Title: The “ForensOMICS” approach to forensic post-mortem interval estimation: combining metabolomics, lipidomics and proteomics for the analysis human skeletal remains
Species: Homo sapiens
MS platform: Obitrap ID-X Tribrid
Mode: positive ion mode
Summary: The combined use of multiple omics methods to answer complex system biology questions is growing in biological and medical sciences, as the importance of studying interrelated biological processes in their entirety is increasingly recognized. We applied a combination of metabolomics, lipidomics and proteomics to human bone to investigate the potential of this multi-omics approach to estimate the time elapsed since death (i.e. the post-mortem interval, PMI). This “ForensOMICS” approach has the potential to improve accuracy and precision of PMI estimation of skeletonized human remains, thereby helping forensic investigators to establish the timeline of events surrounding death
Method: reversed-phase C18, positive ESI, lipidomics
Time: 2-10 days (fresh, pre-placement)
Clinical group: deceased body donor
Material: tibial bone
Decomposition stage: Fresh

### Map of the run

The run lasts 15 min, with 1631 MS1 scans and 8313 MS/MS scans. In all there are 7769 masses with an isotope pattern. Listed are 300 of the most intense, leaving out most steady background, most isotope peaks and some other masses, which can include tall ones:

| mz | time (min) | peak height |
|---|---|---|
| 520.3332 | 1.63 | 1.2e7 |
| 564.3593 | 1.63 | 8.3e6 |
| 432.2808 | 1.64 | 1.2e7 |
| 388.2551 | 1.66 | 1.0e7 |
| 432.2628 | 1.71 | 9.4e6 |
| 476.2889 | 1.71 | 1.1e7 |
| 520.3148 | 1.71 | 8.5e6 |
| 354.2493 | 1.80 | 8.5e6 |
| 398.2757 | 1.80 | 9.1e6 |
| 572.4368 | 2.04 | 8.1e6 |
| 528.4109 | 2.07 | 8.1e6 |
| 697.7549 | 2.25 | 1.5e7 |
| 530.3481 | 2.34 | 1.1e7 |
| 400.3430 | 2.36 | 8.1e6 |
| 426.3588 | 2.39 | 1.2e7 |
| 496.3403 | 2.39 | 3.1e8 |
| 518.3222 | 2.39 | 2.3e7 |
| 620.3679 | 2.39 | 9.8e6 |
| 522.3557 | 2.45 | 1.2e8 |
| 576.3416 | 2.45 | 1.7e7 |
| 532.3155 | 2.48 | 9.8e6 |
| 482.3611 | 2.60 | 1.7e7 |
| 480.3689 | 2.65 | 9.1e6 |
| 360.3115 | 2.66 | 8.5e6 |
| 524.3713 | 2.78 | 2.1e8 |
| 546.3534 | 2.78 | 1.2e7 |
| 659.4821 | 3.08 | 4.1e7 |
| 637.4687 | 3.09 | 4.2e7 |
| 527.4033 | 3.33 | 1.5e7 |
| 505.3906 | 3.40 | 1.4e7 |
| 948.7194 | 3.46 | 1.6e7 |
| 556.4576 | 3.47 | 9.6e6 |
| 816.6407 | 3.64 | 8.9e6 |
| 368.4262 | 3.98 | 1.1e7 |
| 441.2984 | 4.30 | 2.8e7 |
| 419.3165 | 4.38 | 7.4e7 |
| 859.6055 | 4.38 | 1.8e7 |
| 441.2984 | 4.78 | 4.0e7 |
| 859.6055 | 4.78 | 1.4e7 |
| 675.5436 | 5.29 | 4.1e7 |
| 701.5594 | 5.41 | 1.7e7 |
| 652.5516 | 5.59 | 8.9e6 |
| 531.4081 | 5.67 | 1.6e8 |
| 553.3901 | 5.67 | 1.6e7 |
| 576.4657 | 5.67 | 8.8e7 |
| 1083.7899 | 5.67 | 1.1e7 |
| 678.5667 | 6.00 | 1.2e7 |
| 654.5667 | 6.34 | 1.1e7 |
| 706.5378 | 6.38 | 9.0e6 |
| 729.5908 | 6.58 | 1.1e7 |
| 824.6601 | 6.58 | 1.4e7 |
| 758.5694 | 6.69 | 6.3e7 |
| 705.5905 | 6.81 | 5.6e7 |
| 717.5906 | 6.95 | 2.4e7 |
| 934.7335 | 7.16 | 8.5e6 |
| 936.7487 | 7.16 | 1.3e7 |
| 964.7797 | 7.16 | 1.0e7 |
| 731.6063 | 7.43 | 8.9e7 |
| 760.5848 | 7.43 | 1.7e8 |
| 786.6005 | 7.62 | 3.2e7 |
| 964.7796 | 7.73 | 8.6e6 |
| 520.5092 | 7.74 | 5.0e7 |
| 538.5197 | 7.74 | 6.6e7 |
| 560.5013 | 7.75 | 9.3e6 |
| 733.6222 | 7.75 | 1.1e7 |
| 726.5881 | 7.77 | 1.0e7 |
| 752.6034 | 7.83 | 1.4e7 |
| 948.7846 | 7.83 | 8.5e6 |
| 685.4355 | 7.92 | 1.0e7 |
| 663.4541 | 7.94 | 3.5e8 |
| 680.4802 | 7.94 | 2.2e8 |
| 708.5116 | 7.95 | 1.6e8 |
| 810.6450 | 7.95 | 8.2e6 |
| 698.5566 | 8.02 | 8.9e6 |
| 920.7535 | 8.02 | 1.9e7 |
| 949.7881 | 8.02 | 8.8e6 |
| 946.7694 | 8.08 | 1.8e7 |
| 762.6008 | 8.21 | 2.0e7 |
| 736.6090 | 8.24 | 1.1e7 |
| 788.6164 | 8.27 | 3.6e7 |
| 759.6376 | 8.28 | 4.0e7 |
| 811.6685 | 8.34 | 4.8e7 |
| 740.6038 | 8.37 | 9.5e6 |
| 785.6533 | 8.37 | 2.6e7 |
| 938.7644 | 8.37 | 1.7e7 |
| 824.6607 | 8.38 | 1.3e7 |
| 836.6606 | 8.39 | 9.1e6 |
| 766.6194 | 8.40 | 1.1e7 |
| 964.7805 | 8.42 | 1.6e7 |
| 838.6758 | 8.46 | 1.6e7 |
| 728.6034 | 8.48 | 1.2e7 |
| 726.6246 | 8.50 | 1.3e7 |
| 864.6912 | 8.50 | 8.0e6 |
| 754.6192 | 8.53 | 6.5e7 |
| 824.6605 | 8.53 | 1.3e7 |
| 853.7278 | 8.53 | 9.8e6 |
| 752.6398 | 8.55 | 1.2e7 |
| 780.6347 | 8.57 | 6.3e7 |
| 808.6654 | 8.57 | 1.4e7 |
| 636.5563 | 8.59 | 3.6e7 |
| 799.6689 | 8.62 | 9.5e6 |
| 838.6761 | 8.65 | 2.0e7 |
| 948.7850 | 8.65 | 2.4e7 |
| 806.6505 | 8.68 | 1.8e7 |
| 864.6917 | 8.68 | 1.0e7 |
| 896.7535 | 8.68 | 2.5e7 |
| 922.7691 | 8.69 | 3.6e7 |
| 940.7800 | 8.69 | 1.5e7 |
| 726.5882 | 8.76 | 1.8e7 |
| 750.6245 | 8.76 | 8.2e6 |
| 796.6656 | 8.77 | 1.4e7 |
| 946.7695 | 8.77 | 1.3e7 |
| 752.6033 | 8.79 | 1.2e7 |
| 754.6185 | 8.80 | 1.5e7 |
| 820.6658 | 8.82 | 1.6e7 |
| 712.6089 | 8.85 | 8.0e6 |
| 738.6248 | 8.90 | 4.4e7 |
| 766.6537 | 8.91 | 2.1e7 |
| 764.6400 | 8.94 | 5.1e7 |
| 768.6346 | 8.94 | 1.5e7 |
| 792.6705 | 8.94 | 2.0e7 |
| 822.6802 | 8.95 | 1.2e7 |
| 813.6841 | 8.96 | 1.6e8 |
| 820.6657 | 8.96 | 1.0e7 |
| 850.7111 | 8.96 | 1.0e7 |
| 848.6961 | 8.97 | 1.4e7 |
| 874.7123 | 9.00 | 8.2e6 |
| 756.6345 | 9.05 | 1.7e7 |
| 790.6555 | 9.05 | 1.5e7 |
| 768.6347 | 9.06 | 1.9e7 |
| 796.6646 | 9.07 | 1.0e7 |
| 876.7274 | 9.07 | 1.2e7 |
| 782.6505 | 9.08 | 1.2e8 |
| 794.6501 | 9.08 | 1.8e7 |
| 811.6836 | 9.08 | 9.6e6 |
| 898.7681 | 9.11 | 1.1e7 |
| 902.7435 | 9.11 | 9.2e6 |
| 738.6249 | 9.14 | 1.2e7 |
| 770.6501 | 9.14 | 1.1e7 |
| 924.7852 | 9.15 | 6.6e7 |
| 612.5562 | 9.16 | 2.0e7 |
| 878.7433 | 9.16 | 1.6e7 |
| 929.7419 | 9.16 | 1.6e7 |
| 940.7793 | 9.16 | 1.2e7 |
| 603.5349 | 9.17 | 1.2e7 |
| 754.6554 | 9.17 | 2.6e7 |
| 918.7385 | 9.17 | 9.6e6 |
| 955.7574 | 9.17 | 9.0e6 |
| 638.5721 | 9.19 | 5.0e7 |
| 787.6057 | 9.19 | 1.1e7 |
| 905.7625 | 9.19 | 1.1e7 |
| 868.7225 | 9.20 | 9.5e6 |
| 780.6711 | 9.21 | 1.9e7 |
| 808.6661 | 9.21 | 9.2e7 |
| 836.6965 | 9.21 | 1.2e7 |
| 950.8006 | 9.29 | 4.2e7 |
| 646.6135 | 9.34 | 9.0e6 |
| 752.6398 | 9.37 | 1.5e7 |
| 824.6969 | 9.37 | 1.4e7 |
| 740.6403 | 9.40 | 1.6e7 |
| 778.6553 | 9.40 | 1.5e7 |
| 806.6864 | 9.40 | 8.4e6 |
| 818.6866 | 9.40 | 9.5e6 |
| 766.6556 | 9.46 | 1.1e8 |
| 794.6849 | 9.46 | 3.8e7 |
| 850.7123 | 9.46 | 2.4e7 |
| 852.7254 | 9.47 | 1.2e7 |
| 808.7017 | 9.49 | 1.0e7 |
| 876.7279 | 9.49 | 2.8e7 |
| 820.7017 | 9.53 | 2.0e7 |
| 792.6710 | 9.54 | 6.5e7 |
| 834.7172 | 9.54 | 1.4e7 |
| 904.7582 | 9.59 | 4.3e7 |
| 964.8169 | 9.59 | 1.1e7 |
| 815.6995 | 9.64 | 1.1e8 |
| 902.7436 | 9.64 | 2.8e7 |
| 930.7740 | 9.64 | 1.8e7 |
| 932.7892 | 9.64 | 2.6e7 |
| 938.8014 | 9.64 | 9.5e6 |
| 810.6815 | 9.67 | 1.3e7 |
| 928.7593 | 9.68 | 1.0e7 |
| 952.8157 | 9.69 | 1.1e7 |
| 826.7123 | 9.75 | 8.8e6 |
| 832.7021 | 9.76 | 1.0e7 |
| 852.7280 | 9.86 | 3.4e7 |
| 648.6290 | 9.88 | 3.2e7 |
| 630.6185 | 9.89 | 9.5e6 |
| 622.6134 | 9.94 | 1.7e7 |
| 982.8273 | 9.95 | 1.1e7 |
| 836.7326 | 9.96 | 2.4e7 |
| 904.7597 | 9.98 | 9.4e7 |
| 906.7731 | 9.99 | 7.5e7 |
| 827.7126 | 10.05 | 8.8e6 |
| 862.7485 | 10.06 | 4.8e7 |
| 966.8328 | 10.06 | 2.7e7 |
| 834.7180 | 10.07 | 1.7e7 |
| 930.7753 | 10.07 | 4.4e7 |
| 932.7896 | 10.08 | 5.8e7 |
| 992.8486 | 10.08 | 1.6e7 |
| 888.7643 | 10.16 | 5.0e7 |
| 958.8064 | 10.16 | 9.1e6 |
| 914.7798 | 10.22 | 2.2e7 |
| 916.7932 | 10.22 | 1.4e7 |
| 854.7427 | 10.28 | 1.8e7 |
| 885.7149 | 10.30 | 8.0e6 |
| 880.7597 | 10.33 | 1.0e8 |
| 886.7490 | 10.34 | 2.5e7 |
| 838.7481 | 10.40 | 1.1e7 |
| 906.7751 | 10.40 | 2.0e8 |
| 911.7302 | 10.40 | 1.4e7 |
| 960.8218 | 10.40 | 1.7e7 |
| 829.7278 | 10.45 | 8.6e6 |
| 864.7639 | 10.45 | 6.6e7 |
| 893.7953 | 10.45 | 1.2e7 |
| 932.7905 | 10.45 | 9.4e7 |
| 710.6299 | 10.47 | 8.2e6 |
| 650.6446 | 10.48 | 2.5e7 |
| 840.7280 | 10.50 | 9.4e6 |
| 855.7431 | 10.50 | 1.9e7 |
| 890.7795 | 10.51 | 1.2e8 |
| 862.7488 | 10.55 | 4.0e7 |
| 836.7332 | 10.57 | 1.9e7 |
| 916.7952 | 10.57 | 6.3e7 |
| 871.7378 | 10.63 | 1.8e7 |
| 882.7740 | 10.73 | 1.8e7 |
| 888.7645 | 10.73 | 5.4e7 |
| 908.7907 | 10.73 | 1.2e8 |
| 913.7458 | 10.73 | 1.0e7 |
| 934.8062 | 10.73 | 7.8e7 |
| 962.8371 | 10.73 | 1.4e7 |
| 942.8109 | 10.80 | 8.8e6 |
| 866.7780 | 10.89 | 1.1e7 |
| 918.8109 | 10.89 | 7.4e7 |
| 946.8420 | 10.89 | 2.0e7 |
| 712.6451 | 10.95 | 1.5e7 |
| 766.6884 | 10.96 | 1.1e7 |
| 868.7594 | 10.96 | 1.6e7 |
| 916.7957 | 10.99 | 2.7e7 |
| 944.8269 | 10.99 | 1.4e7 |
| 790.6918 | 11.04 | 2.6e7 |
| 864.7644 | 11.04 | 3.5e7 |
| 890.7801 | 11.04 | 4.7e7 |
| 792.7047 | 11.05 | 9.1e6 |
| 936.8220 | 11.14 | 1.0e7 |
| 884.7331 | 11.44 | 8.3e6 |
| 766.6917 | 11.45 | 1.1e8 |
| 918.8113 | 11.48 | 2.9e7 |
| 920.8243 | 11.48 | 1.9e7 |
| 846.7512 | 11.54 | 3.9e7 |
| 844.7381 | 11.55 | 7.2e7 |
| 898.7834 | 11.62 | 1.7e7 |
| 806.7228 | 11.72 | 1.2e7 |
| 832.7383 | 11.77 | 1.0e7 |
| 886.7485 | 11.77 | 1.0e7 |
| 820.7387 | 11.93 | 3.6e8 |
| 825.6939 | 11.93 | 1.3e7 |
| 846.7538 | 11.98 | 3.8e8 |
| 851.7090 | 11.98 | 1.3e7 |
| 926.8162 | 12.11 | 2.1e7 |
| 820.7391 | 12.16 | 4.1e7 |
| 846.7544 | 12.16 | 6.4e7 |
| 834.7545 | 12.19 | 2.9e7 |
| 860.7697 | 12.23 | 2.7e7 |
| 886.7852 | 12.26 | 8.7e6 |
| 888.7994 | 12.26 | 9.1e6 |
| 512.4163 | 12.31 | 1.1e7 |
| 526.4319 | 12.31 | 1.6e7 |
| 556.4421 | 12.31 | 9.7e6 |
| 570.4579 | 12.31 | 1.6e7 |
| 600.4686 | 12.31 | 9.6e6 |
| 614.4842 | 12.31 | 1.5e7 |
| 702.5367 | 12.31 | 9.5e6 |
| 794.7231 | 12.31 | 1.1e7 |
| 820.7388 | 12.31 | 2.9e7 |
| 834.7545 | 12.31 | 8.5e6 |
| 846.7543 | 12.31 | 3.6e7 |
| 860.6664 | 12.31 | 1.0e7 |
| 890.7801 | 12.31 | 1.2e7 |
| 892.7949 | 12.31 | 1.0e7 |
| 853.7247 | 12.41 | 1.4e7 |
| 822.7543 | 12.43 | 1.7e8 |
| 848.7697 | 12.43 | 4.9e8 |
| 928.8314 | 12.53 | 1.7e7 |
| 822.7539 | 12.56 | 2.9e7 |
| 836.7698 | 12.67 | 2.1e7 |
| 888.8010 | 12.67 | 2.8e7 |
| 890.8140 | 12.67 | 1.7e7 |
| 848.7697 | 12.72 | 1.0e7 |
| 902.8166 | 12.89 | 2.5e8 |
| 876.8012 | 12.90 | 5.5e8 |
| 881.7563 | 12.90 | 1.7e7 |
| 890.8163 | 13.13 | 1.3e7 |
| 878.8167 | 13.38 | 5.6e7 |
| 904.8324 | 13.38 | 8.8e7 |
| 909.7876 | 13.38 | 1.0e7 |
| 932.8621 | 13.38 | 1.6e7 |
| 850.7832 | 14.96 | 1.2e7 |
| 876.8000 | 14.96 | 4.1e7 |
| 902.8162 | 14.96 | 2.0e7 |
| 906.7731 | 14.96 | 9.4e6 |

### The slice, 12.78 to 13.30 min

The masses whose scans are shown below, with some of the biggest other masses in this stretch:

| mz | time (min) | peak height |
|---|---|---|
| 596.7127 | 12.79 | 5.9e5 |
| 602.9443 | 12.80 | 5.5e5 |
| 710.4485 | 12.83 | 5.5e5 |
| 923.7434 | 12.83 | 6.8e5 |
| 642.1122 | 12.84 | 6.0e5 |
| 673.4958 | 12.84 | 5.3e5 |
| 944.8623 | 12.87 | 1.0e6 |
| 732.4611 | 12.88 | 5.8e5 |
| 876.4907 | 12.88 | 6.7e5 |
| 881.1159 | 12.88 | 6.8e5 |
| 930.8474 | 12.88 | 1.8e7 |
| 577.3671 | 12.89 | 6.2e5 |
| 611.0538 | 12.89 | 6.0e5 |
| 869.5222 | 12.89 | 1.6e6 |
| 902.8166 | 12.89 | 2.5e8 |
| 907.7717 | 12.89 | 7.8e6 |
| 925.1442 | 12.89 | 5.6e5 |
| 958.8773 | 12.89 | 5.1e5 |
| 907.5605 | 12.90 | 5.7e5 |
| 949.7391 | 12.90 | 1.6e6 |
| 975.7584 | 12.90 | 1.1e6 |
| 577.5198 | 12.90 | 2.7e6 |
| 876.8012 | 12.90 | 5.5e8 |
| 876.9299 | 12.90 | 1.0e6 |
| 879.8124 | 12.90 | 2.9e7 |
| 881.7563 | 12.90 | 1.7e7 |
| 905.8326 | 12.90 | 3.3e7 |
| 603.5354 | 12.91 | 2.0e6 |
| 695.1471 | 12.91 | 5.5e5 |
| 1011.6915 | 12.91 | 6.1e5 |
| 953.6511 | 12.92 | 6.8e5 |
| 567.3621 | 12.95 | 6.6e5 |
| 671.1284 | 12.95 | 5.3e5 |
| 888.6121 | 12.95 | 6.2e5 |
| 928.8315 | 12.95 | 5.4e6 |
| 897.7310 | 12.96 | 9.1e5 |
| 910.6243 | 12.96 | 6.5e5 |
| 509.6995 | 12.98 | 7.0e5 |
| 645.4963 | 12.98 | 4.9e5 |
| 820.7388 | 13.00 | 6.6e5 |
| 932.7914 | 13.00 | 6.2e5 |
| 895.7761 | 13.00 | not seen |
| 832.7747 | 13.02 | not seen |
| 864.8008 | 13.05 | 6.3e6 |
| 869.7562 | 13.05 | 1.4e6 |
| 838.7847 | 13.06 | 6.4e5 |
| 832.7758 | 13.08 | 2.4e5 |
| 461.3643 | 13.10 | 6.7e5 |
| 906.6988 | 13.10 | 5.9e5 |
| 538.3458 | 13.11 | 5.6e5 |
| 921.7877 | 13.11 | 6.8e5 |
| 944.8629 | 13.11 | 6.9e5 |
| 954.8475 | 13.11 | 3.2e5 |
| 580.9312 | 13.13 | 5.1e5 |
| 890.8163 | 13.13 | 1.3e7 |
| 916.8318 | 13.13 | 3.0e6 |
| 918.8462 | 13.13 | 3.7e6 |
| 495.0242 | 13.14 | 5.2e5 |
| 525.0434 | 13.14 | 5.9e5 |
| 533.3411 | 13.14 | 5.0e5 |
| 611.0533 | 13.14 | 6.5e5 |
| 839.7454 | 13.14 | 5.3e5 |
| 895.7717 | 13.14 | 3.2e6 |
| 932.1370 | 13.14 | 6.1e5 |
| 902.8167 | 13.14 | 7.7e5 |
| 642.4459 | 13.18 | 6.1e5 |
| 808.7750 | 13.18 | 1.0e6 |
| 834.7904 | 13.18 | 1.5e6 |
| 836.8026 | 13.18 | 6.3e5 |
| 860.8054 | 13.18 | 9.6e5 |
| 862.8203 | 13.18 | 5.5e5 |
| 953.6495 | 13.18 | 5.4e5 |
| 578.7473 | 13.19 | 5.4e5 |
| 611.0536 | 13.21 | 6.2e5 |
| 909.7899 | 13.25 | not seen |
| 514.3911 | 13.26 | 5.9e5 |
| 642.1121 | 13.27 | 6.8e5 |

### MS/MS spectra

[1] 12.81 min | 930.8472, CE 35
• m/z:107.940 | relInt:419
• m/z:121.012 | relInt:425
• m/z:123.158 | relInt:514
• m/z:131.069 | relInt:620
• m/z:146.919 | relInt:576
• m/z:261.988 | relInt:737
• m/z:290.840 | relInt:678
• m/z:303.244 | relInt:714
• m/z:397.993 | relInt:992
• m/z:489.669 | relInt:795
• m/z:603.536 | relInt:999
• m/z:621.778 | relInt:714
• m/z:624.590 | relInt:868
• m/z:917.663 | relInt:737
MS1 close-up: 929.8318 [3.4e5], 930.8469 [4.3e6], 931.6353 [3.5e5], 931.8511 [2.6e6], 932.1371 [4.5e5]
Ion formula C59H112NO6+; adduct and structure open. Much of the strong signal is not assigned to this ion.

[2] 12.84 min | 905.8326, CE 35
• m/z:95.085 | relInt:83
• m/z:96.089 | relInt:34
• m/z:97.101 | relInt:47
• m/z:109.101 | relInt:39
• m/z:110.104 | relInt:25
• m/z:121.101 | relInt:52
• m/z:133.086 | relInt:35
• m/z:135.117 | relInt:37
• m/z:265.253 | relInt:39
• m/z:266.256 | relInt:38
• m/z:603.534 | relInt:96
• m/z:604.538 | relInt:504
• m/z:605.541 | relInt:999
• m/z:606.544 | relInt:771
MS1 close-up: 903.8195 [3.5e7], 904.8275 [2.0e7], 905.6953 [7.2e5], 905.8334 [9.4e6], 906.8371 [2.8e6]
Ion formula C57H110NO6+; adduct and structure open. The selected precursor is its M+1 isotope peak.

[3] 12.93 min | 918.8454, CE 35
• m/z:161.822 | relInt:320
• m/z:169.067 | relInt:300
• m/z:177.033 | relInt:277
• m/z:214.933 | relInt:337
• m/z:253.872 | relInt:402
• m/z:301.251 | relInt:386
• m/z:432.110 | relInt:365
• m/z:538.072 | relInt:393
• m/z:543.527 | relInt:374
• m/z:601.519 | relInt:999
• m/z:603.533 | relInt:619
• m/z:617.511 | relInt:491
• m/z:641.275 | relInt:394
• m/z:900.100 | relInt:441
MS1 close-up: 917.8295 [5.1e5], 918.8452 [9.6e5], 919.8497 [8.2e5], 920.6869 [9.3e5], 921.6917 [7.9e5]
Tentative composition C58H112NO6+. A better scan would help confirm this. Much of the strong signal is not assigned to this ion.

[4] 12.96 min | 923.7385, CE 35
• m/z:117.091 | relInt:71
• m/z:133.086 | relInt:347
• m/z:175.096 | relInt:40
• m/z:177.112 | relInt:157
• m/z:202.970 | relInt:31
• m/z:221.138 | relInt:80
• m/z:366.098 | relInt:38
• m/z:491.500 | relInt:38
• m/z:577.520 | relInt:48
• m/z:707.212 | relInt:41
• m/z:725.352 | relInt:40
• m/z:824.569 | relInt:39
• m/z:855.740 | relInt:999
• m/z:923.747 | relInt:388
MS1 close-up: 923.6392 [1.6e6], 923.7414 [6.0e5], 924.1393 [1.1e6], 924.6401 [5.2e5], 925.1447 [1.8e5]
By mass alone: 117.091 C6H13O2+. The spectrum may be mixed.

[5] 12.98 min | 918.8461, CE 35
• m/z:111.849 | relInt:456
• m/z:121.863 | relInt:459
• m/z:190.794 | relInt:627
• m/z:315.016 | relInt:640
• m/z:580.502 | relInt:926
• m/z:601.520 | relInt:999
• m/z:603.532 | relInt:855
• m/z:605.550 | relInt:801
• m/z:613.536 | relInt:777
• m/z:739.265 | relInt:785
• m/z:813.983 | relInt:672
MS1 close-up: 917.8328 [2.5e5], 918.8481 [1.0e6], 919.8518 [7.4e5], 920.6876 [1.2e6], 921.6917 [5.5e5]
Tentative composition C58H112NO6+.

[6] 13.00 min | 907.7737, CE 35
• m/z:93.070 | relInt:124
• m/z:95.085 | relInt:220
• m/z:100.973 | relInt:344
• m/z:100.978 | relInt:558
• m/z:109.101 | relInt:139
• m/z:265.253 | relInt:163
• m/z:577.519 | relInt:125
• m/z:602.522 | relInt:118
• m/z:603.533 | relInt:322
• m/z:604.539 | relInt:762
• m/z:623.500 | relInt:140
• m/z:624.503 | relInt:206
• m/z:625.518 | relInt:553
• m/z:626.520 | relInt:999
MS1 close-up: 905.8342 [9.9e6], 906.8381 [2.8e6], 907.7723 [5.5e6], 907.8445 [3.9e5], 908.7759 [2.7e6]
Tentative composition C57H104NaO6+. Estimated probability 0.90. Class: Glycerolipids.
Peak formulas, by exact mass: 623.500 = C39H68NaO4+; 577.519 = C37H69O4+; 265.253 = C18H33O+; 109.101 = C8H13+; 95.085 = C7H11+; 93.070 = C7H9+

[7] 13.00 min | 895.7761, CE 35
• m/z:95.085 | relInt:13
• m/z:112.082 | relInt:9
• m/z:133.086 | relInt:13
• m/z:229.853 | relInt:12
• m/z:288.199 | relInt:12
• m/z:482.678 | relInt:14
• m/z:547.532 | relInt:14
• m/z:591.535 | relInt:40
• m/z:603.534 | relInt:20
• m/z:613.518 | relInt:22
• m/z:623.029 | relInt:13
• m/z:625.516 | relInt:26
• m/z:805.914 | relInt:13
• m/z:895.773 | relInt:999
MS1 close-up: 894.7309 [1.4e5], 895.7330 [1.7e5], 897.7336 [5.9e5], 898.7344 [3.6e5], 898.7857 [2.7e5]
Tentative composition C56H104NaO6+.
Peak formulas, by exact mass: 895.773 = C56H104NaO6+ (precursor); 625.516 = C39H70NaO4+; 591.535 = C38H71O4+; 95.085 = C7H11+

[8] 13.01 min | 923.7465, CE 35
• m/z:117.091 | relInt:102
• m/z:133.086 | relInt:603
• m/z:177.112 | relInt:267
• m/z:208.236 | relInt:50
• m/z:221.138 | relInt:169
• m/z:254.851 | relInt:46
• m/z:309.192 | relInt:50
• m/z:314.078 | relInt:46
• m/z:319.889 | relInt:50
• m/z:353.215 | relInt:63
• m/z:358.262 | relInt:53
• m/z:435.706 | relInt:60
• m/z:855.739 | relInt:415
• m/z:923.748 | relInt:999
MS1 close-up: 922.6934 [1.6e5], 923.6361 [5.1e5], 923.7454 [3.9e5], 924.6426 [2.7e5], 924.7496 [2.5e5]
Elutes with scan 6, and the two masses fit one molecule, C57H104O6, as [M+Na]+ there and [M+K]+ here. That would make the ion C57H104KO6+.
Peak formulas, by exact mass: 923.748 = C57H104KO6+ (precursor); 855.739 = C55H99O6+ (loss of C2H5K); 117.091 = C6H13O2+

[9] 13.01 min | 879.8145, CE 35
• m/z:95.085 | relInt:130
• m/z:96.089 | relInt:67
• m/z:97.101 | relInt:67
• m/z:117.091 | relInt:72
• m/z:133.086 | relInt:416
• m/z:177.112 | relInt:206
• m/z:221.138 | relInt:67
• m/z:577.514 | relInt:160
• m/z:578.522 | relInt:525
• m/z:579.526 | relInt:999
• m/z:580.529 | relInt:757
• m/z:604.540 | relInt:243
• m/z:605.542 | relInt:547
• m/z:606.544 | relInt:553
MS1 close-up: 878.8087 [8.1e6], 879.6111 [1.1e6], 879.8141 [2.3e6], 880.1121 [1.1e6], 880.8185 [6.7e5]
By mass alone: 117.091 C6H13O2+, 97.101 C7H13+, 95.085 C7H11+.

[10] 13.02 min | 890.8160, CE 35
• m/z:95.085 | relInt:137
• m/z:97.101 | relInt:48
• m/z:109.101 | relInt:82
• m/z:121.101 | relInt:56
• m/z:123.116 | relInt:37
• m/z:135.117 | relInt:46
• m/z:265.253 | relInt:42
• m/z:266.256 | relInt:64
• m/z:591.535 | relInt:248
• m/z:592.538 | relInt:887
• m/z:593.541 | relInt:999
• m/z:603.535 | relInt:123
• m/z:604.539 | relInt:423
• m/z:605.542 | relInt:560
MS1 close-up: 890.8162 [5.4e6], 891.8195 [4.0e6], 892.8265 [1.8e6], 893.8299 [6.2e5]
[M+NH4]+ of TG 53:2, C56H104O6 (rule-based lipid annotation).
Peak formulas, by exact mass: 604.539 = C39H72O4+•; 603.535 = C39H71O4+; 591.535 = C38H71O4+; 265.253 = C18H33O+; 135.117 = C10H15+; 121.101 = C9H13+; 109.101 = C8H13+; 97.101 = C7H13+; 95.085 = C7H11+

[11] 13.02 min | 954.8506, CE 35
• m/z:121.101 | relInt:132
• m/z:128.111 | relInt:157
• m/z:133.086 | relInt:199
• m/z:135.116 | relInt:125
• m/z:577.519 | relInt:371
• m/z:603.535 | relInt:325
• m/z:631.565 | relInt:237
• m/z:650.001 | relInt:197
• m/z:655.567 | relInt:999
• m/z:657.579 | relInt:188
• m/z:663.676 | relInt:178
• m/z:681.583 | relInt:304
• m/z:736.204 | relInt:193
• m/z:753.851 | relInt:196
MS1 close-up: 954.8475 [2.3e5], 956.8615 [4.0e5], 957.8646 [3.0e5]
[M+NH4]+ of TG 58:5, C61H108O6 (rule-based lipid annotation). Only the total of carbons and double bonds is known.
Peak formulas, by exact mass: 681.583 = C45H77O4+; 657.579 = C43H77O4+; 655.567 = C43H75O4+; 631.565 = C41H75O4+; 603.535 = C39H71O4+; 577.519 = C37H69O4+; 135.116 = C10H15+; 121.101 = C9H13+

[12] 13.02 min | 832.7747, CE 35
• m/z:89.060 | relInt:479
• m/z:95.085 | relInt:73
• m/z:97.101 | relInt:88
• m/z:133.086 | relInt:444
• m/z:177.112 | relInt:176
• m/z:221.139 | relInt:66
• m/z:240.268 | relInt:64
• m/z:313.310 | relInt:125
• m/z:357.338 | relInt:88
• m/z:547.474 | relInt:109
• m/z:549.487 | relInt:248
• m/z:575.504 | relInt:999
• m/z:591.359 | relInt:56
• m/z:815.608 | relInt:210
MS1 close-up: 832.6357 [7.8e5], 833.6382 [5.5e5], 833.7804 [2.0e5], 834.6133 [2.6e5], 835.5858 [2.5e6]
Ion C53H102NO5+, likely [M+NH4]+ of C53H98O5; structure open. Estimated probability 0.95. Class: Glycerolipids.
Peak formulas, by exact mass: 575.504 = C37H67O4+; 549.487 = C35H65O4+; 547.474 = C35H63O4+; 313.310 = C20H41O2+; 240.268 = C16H34N+; 97.101 = C7H13+; 95.085 = C7H11+

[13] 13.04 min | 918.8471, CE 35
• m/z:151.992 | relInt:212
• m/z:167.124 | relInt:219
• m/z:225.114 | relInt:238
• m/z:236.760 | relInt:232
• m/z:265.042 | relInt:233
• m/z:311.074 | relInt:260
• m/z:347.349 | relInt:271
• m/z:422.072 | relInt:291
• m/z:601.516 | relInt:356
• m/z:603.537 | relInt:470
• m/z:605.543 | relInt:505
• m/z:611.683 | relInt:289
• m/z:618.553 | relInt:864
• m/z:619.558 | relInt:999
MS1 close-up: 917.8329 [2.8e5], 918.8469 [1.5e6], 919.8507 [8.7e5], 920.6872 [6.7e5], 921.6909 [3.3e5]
Ion formula C58H112NO6+; adduct and structure open.

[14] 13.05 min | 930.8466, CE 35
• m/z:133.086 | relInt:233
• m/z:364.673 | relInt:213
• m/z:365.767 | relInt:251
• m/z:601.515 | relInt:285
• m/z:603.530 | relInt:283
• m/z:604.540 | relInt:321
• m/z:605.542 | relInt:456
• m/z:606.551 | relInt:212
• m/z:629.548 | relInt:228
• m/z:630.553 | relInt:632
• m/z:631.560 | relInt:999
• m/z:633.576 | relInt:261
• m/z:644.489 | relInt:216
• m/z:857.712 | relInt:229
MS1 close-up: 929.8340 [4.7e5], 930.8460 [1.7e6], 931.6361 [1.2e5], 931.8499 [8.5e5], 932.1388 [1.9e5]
triacylglycerol; TG 56:3; C59H108O6; [M+NH4]+.
Peak formulas, by exact mass: 629.548 = C41H73O4+; 604.540 = C39H72O4+•; 601.515 = C39H69O4+

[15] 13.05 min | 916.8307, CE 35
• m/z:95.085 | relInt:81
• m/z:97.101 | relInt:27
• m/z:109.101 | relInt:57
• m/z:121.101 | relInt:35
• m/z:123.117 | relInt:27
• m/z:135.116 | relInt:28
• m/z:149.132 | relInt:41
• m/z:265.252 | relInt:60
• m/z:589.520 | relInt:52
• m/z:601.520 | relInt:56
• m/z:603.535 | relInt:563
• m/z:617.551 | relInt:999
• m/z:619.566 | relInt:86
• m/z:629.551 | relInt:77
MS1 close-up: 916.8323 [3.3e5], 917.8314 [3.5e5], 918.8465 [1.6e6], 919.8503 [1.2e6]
Level 3: TG 55:3 | C58H106O6 | [M+NH4]+. Only the total of carbons and double bonds is known.
Peak formulas, by exact mass: 629.551 = C41H73O4+; 619.566 = C40H75O4+; 617.551 = C40H73O4+; 603.535 = C39H71O4+; 601.520 = C39H69O4+; 589.520 = C38H69O4+; 265.252 = C18H33O+; 149.132 = C11H17+; 109.101 = C8H13+; 95.085 = C7H11+

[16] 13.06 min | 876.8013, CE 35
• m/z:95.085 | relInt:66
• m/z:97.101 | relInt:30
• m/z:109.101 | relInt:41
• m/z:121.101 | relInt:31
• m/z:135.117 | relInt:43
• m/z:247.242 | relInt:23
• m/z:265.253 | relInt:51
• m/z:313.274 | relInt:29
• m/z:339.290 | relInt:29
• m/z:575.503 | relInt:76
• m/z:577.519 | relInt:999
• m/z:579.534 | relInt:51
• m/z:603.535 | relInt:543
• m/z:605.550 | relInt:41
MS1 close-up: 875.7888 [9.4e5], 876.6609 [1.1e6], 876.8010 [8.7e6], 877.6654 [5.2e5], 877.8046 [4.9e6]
triacylglycerol; TG 52:2; C55H102O6; [M+NH4]+. Only the total of carbons and double bonds is known.
Peak formulas, by exact mass: 605.550 = C39H73O4+; 603.535 = C39H71O4+; 579.534 = C37H71O4+; 577.519 = C37H69O4+; 575.503 = C37H67O4+; 265.253 = C18H33O+; 135.117 = C10H15+; 109.101 = C8H13+; 95.085 = C7H11+

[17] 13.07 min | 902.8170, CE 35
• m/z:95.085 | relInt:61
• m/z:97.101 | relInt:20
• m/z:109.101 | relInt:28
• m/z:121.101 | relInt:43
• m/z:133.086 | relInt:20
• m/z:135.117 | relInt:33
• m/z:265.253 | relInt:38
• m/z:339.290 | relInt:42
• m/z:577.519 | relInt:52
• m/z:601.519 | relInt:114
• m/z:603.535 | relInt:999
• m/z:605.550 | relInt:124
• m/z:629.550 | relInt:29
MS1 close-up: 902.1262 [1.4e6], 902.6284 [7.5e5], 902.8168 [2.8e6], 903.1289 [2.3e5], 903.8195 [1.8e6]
Appears at about the same time as scan 6, and the two masses fit one molecule, C57H104O6, as [M+Na]+ there and [M+NH4]+ here. [M+NH4]+ of TG 54:3, C57H104O6 (rule-based lipid annotation). Sum composition; the individual chains are not resolved.
Peak formulas, by exact mass: 605.550 = C39H73O4+; 603.535 = C39H71O4+; 601.519 = C39H69O4+; 577.519 = C37H69O4+; 339.290 = C21H39O3+; 121.101 = C9H13+; 95.085 = C7H11+

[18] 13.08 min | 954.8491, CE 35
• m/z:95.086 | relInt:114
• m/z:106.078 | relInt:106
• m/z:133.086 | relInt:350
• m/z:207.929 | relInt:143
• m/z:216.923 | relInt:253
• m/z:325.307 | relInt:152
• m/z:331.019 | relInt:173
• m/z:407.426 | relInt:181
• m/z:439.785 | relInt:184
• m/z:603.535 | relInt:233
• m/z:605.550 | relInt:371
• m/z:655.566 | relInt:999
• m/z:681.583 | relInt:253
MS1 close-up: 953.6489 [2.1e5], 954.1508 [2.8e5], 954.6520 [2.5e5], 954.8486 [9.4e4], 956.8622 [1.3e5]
Tentative composition C61H112NO6+.
Peak formulas, by exact mass: 681.583 = C45H77O4+; 655.566 = C43H75O4+; 605.550 = C39H73O4+; 603.535 = C39H71O4+; 407.426 = C28H55O+; 106.078 = C8H10+•; 95.086 = C7H11+

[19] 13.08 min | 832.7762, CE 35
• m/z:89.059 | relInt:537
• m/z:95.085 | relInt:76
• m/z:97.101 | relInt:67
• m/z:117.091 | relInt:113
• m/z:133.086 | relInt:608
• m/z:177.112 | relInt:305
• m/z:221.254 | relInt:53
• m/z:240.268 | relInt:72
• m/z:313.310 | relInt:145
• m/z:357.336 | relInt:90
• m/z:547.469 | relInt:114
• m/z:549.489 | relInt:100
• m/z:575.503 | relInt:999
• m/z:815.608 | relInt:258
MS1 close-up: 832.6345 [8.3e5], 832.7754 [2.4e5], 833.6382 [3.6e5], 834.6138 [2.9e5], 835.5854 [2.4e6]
Ion C53H102NO5+, likely [M+NH4]+ of C53H98O5; structure open. Estimated probability 0.95. Class: Glycerolipids.
Peak formulas, by exact mass: 575.503 = C37H67O4+; 549.489 = C35H65O4+; 547.469 = C35H63O4+; 357.336 = C22H45O3+; 313.310 = C20H41O2+; 240.268 = C16H34N+; 117.091 = C6H13O2+; 97.101 = C7H13+; 95.085 = C7H11+

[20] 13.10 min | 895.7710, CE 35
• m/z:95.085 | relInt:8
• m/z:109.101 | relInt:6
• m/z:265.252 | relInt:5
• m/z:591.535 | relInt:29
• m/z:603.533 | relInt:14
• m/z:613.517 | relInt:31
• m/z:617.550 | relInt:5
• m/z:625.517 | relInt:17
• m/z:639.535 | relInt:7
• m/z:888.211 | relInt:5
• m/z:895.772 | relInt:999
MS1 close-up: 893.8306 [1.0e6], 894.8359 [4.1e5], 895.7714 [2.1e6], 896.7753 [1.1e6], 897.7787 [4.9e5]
Comes out with scan 10, and together they fit one molecule, C56H104O6, as [M+NH4]+ there and [M+Na]+ here. The ion is then C56H104NaO6+.
Peak formulas, by exact mass: 895.772 = C56H104NaO6+ (precursor); 625.517 = C39H70NaO4+; 591.535 = C38H71O4+; 265.252 = C18H33O+; 109.101 = C8H13+; 95.085 = C7H11+

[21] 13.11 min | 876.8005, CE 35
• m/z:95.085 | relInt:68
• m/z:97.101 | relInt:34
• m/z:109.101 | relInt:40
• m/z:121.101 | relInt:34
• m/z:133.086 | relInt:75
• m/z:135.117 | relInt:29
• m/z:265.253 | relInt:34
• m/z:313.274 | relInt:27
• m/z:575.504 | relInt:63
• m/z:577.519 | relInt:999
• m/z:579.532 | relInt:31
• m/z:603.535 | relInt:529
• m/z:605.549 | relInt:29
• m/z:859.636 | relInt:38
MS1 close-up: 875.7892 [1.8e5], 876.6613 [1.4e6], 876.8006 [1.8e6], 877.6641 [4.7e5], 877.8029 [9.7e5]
Level 3: TG 52:2 | C55H102O6 | [M+NH4]+.
Peak formulas, by exact mass: 603.535 = C39H71O4+; 577.519 = C37H69O4+; 575.504 = C37H67O4+; 95.085 = C7H11+

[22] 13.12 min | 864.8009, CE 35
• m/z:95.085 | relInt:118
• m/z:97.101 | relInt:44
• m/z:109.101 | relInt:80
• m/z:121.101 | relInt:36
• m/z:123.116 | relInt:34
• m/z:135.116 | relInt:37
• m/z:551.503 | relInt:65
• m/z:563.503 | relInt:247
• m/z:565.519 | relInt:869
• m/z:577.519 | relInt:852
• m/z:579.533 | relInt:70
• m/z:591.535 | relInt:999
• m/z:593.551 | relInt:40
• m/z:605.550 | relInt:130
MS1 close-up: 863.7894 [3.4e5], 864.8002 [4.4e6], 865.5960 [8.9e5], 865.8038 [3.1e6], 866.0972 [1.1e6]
triacylglycerol; TG 51:1; C54H102O6; [M+NH4]+.
Peak formulas, by exact mass: 605.550 = C39H73O4+; 591.535 = C38H71O4+; 579.533 = C37H71O4+; 577.519 = C37H69O4+; 565.519 = C36H69O4+; 563.503 = C36H67O4+; 551.503 = C35H67O4+; 109.101 = C8H13+; 97.101 = C7H13+; 95.085 = C7H11+

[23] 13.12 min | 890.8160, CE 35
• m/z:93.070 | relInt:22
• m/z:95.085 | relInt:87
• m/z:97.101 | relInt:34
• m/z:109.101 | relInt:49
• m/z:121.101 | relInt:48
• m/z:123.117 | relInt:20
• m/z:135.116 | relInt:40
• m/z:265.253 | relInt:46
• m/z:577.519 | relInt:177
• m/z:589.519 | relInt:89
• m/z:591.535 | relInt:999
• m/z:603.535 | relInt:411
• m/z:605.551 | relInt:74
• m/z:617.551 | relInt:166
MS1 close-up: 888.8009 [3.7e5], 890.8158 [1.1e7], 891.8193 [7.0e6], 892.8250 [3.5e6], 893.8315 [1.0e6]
[M+NH4]+ of TG 53:2, C56H104O6 (rule-based lipid annotation). Sum composition; the individual chains are not resolved.
Peak formulas, by exact mass: 617.551 = C40H73O4+; 605.551 = C39H73O4+; 603.535 = C39H71O4+; 591.535 = C38H71O4+; 589.519 = C38H69O4+; 577.519 = C37H69O4+; 265.253 = C18H33O+; 121.101 = C9H13+; 109.101 = C8H13+; 95.085 = C7H11+

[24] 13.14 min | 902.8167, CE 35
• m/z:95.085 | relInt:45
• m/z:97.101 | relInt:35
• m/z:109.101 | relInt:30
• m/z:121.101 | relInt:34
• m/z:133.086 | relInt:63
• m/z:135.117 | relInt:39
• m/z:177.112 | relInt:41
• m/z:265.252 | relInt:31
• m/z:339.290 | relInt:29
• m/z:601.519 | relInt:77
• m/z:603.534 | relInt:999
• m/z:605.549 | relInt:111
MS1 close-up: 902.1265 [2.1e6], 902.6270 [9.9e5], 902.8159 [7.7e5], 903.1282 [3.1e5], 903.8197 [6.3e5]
Ion C57H108NO6+, likely [M+NH4]+ of C57H104O6; structure open. Estimated probability 0.97. Class: Glycerolipids.
Peak formulas, by exact mass: 605.549 = C39H73O4+; 603.534 = C39H71O4+; 601.519 = C39H69O4+; 95.085 = C7H11+

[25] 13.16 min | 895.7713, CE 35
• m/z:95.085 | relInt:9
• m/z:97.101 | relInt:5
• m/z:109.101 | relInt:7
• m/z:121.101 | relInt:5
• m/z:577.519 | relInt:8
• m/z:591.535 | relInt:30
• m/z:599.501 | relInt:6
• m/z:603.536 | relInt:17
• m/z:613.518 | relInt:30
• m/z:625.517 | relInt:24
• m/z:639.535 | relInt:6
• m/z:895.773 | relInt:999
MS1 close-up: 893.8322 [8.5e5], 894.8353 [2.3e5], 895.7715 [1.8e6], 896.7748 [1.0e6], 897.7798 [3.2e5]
Elutes with scan 10, and the two masses fit one molecule, C56H104O6, as [M+NH4]+ there and [M+Na]+ here. The ion is then C56H104NaO6+.
Peak formulas, by exact mass: 895.773 = C56H104NaO6+ (precursor); 625.517 = C39H70NaO4+; 603.536 = C39H71O4+; 591.535 = C38H71O4+; 577.519 = C37H69O4+; 121.101 = C9H13+; 109.101 = C8H13+; 97.101 = C7H13+; 95.085 = C7H11+

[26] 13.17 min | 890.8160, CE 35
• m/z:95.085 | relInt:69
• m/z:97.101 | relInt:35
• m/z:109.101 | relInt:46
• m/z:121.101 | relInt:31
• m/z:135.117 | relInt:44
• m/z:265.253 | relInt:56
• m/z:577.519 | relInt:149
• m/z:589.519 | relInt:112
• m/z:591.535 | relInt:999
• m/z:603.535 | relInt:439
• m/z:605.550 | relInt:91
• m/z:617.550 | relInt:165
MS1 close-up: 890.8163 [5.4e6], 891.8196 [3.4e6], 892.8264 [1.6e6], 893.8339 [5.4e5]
[M+NH4]+ of TG 53:2, C56H104O6 (rule-based lipid annotation). Sum composition; the individual chains are not resolved.
Peak formulas, by exact mass: 617.550 = C40H73O4+; 605.550 = C39H73O4+; 603.535 = C39H71O4+; 591.535 = C38H71O4+; 589.519 = C38H69O4+; 577.519 = C37H69O4+; 265.253 = C18H33O+; 135.117 = C10H15+; 109.101 = C8H13+; 95.085 = C7H11+

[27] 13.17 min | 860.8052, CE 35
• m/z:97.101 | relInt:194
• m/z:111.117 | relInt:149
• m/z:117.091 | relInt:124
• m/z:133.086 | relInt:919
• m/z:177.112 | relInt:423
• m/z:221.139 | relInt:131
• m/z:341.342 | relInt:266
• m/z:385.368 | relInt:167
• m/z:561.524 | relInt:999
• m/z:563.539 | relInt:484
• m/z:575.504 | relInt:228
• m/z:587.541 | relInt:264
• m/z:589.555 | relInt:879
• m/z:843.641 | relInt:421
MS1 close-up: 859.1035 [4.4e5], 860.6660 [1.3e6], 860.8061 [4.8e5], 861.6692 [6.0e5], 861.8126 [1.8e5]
Tentative composition C55H106NO5+.
Peak formulas, by exact mass: 589.555 = C39H73O3+; 587.541 = C39H71O3+; 575.504 = C37H67O4+; 563.539 = C37H71O3+; 561.524 = C37H69O3+; 385.368 = C24H49O3+; 341.342 = C22H45O2+; 117.091 = C6H13O2+; 111.117 = C8H15+; 97.101 = C7H13+

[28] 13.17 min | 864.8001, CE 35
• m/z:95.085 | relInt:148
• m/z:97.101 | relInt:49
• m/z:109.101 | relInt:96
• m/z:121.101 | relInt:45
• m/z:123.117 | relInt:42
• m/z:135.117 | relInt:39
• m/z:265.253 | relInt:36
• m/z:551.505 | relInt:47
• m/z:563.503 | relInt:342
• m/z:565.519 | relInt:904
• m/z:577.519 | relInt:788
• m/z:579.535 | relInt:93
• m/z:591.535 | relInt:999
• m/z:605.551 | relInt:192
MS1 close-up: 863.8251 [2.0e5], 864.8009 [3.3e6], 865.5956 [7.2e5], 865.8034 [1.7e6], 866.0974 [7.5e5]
triacylglycerol; TG 51:1; C54H102O6; [M+NH4]+.
Peak formulas, by exact mass: 605.551 = C39H73O4+; 591.535 = C38H71O4+; 579.535 = C37H71O4+; 577.519 = C37H69O4+; 565.519 = C36H69O4+; 563.503 = C36H67O4+; 551.505 = C35H67O4+; 123.117 = C9H15+; 121.101 = C9H13+; 109.101 = C8H13+; 97.101 = C7H13+; 95.085 = C7H11+

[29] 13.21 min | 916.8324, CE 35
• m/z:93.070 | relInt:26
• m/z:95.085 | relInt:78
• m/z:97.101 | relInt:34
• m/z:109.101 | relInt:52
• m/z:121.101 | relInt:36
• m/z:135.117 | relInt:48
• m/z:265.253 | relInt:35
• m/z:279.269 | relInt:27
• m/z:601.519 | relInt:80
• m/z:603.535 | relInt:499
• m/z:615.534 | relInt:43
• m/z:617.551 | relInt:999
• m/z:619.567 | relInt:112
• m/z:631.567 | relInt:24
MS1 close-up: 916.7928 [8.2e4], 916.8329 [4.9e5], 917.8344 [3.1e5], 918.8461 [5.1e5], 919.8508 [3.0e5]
Level 3: TG 55:3 | C58H106O6 | [M+NH4]+.
Peak formulas, by exact mass: 619.567 = C40H75O4+; 617.551 = C40H73O4+; 615.534 = C40H71O4+; 603.535 = C39H71O4+; 601.519 = C39H69O4+; 135.117 = C10H15+; 109.101 = C8H13+; 95.085 = C7H11+

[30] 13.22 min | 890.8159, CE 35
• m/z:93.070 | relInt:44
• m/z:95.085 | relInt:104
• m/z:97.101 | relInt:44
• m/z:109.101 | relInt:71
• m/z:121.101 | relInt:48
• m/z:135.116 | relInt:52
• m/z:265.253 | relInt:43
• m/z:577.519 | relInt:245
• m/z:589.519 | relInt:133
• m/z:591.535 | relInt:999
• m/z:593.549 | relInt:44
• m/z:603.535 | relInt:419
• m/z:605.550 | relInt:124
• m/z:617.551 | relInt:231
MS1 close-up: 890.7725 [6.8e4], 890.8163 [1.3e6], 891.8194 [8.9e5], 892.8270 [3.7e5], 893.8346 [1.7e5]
Level 3: TG 53:2 | C56H104O6 | [M+NH4]+.
Peak formulas, by exact mass: 617.551 = C40H73O4+; 605.550 = C39H73O4+; 603.535 = C39H71O4+; 593.549 = C38H73O4+; 591.535 = C38H71O4+; 589.519 = C38H69O4+; 577.519 = C37H69O4+; 265.253 = C18H33O+; 135.116 = C10H15+; 121.101 = C9H13+; 109.101 = C8H13+; 97.101 = C7H13+; 95.085 = C7H11+; 93.070 = C7H9+

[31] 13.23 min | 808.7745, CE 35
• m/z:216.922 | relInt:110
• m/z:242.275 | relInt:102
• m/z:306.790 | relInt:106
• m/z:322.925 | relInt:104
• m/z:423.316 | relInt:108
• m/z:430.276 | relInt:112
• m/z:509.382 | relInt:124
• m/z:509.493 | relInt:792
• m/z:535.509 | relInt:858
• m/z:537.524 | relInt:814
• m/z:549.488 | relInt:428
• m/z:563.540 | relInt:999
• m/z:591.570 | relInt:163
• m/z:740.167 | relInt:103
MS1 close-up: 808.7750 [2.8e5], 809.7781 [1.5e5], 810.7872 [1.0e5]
Ion C51H102NO5+, likely [M+NH4]+ of C51H98O5; structure open. Estimated probability 0.95. Class: Glycerolipids.
Peak formulas, by exact mass: 591.570 = C39H75O3+; 563.540 = C37H71O3+; 537.524 = C35H69O3+; 535.509 = C35H67O3+; 509.493 = C33H65O3+

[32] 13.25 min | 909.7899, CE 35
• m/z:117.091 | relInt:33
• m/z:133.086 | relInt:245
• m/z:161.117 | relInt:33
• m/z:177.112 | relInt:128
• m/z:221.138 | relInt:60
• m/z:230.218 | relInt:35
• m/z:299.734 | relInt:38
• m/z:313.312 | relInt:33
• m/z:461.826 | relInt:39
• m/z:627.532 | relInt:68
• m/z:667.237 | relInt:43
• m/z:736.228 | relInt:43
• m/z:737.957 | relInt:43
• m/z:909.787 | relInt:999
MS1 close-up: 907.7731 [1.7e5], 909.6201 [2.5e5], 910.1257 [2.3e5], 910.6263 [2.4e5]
Tentative composition C57H106NaO6+.
Peak formulas, by exact mass: 909.787 = C57H106NaO6+ (precursor); 161.117 = C8H17O3+; 117.091 = C6H13O2+

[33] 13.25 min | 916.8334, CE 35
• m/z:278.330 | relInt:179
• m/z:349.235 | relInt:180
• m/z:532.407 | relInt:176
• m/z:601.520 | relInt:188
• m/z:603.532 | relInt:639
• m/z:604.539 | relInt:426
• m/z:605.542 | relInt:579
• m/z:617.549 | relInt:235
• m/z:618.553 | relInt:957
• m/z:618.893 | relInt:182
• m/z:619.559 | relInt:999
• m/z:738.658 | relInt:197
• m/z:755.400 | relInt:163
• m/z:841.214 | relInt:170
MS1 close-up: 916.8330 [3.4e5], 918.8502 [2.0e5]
[M+NH4]+ of TG 55:3, C58H106O6 (rule-based lipid annotation). Sum composition; the individual chains are not resolved.
Peak formulas, by exact mass: 738.658 = C45H88NO6+ (loss of C13H22); 617.549 = C40H73O4+; 604.539 = C39H72O4+•; 603.532 = C39H71O4+; 601.520 = C39H69O4+

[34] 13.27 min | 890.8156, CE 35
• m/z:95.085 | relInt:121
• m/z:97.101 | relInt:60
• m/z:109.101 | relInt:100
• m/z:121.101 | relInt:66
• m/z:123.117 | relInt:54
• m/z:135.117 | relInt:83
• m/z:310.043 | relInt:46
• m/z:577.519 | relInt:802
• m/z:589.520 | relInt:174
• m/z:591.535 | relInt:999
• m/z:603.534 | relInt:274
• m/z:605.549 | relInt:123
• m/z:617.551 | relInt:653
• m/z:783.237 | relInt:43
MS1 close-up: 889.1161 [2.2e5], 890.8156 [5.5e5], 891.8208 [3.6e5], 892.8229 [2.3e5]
[M+NH4]+ of TG 53:2, C56H104O6 (rule-based lipid annotation).
Peak formulas, by exact mass: 617.551 = C40H73O4+; 605.549 = C39H73O4+; 603.534 = C39H71O4+; 591.535 = C38H71O4+; 589.520 = C38H69O4+; 577.519 = C37H69O4+; 135.117 = C10H15+; 123.117 = C9H15+; 121.101 = C9H13+; 109.101 = C8H13+; 97.101 = C7H13+; 95.085 = C7H11+

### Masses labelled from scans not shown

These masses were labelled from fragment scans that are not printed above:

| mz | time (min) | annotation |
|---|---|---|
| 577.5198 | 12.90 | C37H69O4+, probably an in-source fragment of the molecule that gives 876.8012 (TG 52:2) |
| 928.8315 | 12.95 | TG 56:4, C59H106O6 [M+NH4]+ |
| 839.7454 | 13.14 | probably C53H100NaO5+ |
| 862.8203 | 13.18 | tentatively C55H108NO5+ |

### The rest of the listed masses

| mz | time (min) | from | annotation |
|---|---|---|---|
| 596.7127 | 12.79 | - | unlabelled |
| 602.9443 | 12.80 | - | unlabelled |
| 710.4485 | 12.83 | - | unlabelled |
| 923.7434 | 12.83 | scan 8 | tentatively C57H104KO6+ (the spectrum may be mixed) |
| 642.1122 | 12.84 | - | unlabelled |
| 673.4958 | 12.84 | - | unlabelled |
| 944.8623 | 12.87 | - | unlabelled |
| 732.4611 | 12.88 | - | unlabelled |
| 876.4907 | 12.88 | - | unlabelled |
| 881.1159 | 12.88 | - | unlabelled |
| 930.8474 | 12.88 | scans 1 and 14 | TG 56:3, C59H108O6 [M+NH4]+ |
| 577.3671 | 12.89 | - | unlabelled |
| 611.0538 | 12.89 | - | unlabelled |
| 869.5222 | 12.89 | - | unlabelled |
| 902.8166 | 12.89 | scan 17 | TG 54:3, C57H104O6 [M+NH4]+ |
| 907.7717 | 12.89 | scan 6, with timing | probably [M+Na]+ of the molecule that gives 902.8166 (TG 54:3) |
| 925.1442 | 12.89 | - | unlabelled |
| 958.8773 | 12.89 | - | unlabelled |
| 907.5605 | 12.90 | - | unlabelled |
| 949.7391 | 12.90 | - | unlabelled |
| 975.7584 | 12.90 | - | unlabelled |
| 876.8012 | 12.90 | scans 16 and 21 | TG 52:2, C55H102O6 [M+NH4]+ |
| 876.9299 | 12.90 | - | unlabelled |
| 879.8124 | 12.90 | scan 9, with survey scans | probably an isotope peak of 876.8012 |
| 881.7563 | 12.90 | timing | probably [M+Na]+ of the molecule that gives 876.8012 (TG 52:2) |
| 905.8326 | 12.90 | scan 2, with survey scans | probably an isotope peak of 902.8166 |
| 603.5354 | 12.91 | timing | probably an in-source fragment of the molecule that gives 876.8012 (TG 52:2) |
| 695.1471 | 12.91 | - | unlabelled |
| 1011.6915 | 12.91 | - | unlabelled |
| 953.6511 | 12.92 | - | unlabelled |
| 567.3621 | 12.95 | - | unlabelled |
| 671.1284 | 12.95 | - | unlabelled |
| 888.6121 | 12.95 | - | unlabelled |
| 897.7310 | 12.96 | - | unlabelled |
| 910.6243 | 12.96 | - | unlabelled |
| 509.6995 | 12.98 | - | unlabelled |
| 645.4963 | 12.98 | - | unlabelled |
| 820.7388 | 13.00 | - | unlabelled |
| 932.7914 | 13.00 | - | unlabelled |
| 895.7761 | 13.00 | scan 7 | tentatively C56H104NaO6+ (not in the survey scan, so doubtful) |
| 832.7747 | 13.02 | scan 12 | probably C53H98O5 [M+NH4]+ (not in the survey scan, so doubtful) |
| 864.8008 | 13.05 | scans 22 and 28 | TG 51:1, C54H102O6 [M+NH4]+ |
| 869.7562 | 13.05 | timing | probably [M+Na]+ of the molecule that gives 864.8008 (TG 51:1) |
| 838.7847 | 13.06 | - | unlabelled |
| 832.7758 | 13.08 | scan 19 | probably C53H98O5 [M+NH4]+ |
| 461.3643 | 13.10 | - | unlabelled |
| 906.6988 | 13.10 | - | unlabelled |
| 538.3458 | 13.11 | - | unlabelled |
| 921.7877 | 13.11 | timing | probably [M+Na]+ of the molecule that gives 916.8318 (TG 55:3) |
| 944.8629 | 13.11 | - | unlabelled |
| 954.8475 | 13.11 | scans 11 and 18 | TG 58:5, C61H108O6 [M+NH4]+ |
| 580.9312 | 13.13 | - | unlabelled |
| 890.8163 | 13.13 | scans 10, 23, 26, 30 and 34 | TG 53:2, C56H104O6 [M+NH4]+ |
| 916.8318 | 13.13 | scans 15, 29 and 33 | TG 55:3, C58H106O6 [M+NH4]+ |
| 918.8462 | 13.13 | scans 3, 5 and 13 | tentatively C58H112NO6+ (the spectrum may be mixed) |
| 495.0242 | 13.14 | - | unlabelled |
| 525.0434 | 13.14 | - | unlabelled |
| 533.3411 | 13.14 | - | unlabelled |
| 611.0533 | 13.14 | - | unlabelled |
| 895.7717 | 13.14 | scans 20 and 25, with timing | probably [M+Na]+ of the molecule that gives 890.8163 (TG 53:2) |
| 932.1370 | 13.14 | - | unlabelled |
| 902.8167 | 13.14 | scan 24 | probably C57H104O6 [M+NH4]+ |
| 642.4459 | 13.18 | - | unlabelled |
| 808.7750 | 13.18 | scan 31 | probably C51H98O5 [M+NH4]+ |
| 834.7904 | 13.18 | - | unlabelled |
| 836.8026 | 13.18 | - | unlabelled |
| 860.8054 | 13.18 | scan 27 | tentatively C55H106NO5+ |
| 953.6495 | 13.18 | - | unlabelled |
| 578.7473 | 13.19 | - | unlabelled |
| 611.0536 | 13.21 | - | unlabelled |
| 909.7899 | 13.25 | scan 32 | tentatively C57H106NaO6+ (not in the survey scan, so doubtful) |
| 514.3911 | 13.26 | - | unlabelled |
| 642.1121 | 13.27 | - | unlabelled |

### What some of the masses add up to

- At 12.89 min, 2 masses probably come from one molecule, TG 54:3 (C57H104O6): 902.8166 [M+NH4]+ and 907.7717 [M+Na]+.
- At 12.90 min, 4 masses probably come from one molecule, TG 52:2 (C55H102O6): 876.8012 [M+NH4]+, 881.7563 [M+Na]+, 577.5198 fragment and 603.5354 fragment.
- At 13.05 min, 2 masses probably come from one molecule, TG 51:1 (C54H102O6): 864.8008 [M+NH4]+ and 869.7562 [M+Na]+.
- At 13.13 min, 2 masses probably come from one molecule, TG 53:2 (C56H104O6): 890.8163 [M+NH4]+ and 895.7717 [M+Na]+.
- At 13.13 min, 2 masses probably come from one molecule, TG 55:3 (C58H106O6): 916.8318 [M+NH4]+ and 921.7877 [M+Na]+.